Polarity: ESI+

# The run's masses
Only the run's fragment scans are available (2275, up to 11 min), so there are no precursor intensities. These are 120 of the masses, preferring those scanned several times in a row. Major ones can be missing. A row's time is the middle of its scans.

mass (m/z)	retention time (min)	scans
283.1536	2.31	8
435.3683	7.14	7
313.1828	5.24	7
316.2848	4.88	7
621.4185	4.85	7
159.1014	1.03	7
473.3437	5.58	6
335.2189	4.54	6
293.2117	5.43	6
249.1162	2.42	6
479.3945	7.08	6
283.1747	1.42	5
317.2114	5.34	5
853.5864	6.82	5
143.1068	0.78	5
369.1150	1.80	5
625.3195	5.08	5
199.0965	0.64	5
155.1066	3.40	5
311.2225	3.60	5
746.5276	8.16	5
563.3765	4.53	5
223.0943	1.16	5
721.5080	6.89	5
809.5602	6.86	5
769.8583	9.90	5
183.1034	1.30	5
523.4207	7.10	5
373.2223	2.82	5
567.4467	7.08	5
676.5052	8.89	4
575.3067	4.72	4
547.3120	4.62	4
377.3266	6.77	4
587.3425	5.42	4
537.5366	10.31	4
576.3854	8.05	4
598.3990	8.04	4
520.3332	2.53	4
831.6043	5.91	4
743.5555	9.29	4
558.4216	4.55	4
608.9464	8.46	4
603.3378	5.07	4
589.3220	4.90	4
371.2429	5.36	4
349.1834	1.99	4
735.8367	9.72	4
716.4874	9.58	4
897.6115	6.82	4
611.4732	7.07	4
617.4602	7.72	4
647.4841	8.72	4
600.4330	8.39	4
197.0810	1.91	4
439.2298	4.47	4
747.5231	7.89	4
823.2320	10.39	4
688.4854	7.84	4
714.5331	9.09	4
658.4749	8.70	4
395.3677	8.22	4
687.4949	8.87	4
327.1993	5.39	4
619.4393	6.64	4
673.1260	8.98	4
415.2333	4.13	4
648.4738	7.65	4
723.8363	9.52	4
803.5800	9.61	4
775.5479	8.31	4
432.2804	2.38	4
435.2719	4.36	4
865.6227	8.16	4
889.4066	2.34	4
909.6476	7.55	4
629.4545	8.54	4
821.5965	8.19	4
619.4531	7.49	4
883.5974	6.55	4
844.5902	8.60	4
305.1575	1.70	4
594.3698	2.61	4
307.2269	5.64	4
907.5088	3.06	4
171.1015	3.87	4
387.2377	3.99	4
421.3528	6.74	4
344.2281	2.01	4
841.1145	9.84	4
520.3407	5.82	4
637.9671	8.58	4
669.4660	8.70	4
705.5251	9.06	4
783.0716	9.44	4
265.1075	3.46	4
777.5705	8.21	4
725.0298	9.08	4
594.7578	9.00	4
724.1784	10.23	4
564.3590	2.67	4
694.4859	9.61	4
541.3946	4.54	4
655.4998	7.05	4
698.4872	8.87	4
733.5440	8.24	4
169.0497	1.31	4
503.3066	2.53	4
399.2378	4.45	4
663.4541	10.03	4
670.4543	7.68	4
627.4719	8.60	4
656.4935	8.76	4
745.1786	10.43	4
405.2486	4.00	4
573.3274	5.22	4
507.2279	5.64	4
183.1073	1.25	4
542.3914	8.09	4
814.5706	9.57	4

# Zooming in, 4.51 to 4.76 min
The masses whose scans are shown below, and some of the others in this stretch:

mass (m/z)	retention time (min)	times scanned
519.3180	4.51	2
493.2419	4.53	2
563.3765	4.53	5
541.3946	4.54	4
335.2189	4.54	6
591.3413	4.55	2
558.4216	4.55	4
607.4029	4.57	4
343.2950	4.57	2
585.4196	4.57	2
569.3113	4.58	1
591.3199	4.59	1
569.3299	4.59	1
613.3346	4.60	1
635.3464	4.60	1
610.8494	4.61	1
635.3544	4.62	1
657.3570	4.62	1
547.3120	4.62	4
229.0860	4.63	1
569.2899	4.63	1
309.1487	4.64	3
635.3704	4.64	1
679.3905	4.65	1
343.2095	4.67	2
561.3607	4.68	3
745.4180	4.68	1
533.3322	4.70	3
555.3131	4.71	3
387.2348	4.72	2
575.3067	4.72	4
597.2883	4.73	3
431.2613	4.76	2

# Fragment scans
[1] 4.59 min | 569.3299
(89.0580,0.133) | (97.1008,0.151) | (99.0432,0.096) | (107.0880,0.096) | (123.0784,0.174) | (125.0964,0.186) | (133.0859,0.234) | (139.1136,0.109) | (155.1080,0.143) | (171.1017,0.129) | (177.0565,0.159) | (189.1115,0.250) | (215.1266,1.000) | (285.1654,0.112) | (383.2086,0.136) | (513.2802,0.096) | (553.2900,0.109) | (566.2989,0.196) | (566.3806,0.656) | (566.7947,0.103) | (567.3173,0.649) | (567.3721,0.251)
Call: Tentative composition C30H49O10+. This scan alone may not settle the call.

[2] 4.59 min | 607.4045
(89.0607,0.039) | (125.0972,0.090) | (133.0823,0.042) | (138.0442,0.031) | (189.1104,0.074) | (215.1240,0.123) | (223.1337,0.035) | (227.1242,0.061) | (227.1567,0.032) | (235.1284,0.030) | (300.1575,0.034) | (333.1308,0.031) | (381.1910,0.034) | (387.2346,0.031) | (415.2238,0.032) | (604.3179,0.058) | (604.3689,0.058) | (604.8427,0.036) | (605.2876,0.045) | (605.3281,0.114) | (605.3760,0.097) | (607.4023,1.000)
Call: Tentative composition C29H60NaO11+. Another ion of the same compound would help confirm this.

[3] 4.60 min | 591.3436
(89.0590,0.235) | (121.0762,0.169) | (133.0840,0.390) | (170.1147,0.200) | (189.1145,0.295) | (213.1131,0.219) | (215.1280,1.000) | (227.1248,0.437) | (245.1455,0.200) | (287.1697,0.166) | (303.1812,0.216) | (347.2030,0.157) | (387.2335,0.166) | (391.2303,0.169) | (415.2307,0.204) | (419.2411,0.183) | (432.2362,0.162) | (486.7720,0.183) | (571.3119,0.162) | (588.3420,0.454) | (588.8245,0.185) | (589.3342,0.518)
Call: By mass alone: 121.0762 C7H9N2+, 89.0590 C4H9O2+. Possible markers: 89.0590 (polyethylene glycol unit).

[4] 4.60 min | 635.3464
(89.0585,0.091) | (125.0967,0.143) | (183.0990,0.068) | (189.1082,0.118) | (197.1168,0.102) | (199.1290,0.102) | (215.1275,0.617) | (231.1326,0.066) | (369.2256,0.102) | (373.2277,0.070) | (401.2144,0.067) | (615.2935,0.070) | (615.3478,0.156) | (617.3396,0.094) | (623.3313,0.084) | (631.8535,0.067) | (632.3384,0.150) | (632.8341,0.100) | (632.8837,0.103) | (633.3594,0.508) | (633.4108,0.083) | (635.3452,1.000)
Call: By mass alone: 125.0967 C8H13O+.

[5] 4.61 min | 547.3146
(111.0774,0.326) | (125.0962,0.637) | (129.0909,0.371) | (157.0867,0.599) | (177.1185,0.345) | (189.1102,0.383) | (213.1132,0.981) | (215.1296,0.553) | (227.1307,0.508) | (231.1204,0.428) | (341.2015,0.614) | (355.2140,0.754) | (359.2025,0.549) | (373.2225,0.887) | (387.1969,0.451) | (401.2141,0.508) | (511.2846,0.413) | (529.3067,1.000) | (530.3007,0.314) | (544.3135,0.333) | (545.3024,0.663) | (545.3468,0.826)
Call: By mass alone: 129.0909 C7H13O2+, 125.0962 C8H13O+.

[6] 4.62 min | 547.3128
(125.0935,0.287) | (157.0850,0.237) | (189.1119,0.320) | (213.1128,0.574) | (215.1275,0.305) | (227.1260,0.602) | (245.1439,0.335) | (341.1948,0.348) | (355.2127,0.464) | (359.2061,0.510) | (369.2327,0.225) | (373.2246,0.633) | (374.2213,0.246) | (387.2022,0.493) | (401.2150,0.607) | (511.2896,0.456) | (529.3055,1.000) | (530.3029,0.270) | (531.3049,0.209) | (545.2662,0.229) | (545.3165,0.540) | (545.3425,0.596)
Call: No annotation.

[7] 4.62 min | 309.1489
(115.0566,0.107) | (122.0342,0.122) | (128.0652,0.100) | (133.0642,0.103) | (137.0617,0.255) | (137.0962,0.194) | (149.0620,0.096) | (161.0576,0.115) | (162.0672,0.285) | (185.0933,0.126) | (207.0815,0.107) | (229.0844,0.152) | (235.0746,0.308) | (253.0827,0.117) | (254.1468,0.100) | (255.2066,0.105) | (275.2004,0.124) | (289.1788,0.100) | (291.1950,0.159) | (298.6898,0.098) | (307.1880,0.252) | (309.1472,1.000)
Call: Tentative composition C20H21O3+.

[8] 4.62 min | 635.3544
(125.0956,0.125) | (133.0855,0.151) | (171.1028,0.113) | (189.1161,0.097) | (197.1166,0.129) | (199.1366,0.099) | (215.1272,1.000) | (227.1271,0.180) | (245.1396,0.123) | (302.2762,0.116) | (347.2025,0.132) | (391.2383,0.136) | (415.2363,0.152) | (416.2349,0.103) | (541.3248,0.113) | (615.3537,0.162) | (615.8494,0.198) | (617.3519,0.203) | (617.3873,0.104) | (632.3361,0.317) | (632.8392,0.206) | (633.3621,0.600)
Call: Tentative composition C36H52NaO8+.

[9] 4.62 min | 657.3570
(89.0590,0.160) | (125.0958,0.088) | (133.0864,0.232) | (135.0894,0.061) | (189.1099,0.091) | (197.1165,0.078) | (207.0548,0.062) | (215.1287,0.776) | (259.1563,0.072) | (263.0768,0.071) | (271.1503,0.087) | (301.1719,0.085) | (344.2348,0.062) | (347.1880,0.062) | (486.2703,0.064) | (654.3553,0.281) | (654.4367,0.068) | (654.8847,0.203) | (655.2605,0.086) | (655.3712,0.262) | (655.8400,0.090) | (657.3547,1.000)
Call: By mass alone: 133.0864 C6H13O3+, 89.0590 C4H9O2+. Possible markers: 133.0864 (polyethylene glycol unit), 89.0590 (polyethylene glycol unit).

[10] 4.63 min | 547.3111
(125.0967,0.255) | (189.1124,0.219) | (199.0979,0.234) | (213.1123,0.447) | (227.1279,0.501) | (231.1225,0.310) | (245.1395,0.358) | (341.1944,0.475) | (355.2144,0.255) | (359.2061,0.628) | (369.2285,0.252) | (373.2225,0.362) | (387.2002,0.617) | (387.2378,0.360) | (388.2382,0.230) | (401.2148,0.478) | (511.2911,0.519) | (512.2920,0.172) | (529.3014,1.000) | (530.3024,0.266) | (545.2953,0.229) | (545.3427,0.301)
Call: Tentative composition C27H47O11+. Estimated probability 0.59.
Assigned peaks: 529.3014 C27H45O10+; 511.2911 C27H43O9+; 387.2378 C20H35O7+; 387.2002 C19H31O8+; 373.2225 C19H33O7+; 369.2285 C20H33O6+; 359.2061 C18H31O7+; 341.1944 C18H29O6+; 231.1225 C11H19O5+; 227.1279 C12H19O4+; 213.1123 C11H17O4+; 189.1124 C9H17O4+; 125.0967 C8H13O+

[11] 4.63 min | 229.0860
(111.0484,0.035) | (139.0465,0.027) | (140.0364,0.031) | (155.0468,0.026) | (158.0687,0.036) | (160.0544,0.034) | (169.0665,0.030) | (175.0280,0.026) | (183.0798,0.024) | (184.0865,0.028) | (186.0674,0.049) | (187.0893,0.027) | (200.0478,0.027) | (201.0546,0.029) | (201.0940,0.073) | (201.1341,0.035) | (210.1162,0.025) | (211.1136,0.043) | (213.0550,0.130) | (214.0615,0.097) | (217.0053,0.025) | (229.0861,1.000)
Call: The ion is C14H13O3+.

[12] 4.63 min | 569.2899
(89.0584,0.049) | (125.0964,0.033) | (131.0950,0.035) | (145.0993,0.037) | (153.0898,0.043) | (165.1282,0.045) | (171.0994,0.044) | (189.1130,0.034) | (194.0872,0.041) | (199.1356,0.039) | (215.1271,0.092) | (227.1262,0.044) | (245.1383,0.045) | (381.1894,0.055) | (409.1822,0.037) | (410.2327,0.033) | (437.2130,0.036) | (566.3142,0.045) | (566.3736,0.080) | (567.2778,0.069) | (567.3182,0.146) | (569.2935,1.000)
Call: By mass alone: 125.0964 C8H13O+.

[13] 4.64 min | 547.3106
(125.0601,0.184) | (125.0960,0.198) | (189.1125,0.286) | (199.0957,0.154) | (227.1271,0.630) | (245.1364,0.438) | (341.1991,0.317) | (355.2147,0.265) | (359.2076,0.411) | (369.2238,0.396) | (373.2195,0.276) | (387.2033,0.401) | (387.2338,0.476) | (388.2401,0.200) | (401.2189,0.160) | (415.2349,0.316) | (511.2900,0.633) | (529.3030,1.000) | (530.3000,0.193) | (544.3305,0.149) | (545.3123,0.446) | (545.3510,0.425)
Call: Losses from the precursor: 2 H2O to 511.2900. By mass alone: 125.0960 C8H13O+, 125.0601 C7H9O2+.

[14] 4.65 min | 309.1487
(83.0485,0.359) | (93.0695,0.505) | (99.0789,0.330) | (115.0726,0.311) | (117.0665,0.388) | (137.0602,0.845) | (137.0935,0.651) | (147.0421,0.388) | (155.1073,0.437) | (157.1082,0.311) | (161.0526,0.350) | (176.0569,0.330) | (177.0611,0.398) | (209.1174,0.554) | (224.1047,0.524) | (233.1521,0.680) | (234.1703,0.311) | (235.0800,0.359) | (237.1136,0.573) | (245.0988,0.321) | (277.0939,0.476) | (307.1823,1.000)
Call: By mass alone: 157.1082 C6H13N4O+, 155.1073 C9H15O2+, 137.0602 C8H9O2+, 93.0695 C7H9+.

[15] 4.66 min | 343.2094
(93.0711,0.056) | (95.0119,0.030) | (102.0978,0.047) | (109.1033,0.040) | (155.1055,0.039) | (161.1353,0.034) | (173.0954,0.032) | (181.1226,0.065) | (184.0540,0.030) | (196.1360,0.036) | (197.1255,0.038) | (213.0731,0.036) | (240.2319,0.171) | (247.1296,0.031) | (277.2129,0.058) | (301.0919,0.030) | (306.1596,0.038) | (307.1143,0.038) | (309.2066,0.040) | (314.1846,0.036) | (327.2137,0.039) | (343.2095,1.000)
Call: Tentative composition C16H32NaO6+. Another ion of the same compound would help confirm this.

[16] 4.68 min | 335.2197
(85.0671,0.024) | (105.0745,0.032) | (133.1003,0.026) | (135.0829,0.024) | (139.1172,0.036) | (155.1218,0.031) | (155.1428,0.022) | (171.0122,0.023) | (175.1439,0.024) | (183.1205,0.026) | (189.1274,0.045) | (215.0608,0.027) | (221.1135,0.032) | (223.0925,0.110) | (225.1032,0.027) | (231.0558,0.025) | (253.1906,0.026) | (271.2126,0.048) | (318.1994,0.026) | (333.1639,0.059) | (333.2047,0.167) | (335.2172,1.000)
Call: Not annotated.

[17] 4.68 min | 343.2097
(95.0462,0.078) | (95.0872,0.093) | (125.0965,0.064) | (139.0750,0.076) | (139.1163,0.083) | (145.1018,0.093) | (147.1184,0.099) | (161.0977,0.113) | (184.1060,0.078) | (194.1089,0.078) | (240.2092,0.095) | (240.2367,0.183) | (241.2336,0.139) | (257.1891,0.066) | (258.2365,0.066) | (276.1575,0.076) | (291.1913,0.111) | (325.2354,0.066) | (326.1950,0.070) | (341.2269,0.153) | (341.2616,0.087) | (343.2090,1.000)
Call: Tentative composition C16H32NaO6+. Another ion of the same compound would help confirm this.

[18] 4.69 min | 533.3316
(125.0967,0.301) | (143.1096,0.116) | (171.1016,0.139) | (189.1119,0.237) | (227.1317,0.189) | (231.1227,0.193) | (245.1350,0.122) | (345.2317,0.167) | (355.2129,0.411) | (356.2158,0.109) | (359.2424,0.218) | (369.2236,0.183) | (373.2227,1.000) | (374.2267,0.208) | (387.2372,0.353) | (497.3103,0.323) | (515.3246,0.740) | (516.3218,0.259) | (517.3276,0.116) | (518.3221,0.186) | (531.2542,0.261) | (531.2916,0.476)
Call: Losses from the precursor: 2 H2O to 497.3103. By mass alone: 171.1016 C9H15O3+, 125.0967 C8H13O+.

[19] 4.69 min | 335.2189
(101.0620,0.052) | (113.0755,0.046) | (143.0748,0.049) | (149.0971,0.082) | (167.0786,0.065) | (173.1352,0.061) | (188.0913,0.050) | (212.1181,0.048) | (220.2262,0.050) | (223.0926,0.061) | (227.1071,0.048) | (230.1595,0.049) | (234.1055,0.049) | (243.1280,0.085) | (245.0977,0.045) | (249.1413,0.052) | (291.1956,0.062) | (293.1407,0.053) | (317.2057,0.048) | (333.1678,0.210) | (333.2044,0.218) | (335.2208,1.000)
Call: Tentative composition C18H32NaO4+. This scan alone may not settle the call.

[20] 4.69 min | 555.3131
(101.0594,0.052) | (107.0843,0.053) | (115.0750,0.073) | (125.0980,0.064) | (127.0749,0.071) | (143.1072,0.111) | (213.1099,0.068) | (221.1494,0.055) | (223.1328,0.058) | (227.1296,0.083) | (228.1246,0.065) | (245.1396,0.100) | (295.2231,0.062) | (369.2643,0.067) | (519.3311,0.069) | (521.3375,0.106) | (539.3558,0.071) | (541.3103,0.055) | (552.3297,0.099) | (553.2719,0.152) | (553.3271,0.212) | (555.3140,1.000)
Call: Tentative composition C27H48NaO10+. Another ion of the same compound would help confirm this.

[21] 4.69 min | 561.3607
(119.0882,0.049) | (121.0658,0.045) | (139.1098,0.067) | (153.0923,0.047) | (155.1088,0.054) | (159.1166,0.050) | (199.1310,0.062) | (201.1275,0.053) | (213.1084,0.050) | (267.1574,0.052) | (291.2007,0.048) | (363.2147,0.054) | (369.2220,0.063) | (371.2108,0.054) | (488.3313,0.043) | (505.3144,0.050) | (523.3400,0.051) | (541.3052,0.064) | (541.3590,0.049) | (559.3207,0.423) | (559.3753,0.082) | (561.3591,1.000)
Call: Tentative composition C25H49N6O8+.

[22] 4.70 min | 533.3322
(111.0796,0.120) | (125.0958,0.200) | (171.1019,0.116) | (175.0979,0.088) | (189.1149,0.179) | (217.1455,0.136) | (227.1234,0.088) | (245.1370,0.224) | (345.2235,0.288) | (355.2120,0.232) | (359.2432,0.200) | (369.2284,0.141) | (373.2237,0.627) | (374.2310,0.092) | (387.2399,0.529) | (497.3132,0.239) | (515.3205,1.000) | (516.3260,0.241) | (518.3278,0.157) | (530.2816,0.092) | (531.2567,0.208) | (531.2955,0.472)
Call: C27H49O10+; most likely C27H48O10 as [M+H]+. No structure assigned.

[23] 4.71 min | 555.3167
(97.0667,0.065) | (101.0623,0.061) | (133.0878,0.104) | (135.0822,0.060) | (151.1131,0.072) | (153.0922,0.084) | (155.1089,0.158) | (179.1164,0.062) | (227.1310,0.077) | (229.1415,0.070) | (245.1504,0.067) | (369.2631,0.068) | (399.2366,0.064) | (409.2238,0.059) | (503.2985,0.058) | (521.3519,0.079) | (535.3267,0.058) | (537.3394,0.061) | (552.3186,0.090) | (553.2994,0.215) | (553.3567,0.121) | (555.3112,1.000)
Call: Comes out with scan 22, and the two masses fit one molecule, C27H48O10, as [M+H]+ there and [M+Na]+ here. The ion is then C27H48NaO10+.

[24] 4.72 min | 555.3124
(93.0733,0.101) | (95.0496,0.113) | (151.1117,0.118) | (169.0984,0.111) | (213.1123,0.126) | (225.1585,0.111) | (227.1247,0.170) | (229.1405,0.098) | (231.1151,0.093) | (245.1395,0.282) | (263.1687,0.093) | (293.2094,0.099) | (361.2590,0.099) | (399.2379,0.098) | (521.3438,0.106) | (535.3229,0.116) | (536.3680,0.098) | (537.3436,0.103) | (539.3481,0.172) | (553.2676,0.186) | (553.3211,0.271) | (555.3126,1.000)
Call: Comes out with scan 22, and together they fit one molecule, C27H48O10, as [M+H]+ there and [M+Na]+ here. That would make the ion C27H48NaO10+.

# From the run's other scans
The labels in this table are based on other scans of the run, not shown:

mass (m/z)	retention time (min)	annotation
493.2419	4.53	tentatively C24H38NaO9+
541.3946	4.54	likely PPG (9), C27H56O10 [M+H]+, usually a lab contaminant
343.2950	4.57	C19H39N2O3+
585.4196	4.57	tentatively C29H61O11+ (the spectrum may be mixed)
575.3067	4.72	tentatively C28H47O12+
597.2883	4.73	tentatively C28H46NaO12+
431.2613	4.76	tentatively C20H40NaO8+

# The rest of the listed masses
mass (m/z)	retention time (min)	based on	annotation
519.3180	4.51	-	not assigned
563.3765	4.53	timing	probably [M+Na]+ of the molecule that gives 541.3946 (likely PPG (9)), usually a lab contaminant
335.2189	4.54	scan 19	tentatively C18H32NaO4+
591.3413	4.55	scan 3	not assigned
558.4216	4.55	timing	probably [M+NH4]+ of the molecule that gives 541.3946 (likely PPG (9)), usually a lab contaminant
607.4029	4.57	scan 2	tentatively C29H60NaO11+
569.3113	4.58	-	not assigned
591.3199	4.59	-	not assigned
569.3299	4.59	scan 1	tentatively C30H49O10+
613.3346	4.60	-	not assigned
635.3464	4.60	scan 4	not assigned
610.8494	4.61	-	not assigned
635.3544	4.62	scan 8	tentatively C36H52NaO8+
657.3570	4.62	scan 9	not assigned
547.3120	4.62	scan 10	tentatively C27H47O11+
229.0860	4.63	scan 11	probably C14H13O3+
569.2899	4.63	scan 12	not assigned
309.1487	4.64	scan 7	tentatively C20H21O3+
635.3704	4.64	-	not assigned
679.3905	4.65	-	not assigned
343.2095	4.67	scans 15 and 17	tentatively C16H32NaO6+
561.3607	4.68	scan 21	tentatively C25H49N6O8+
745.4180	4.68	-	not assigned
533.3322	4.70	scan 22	probably C27H48O10 [M+H]+
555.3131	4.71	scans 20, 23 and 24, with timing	probably [M+Na]+ of the molecule that gives 533.3322 (C27H48O10)
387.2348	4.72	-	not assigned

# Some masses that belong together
- At 4.54 min, 3 masses probably come from one molecule, likely PPG (9) (C27H56O10), usually a lab contaminant: 541.3946 [M+H]+, 563.3765 [M+Na]+ and 558.4216 [M+NH4]+.
- At 4.70 min, 2 masses probably come from one molecule, C27H48O10: 533.3322 [M+H]+ and 555.3131 [M+Na]+.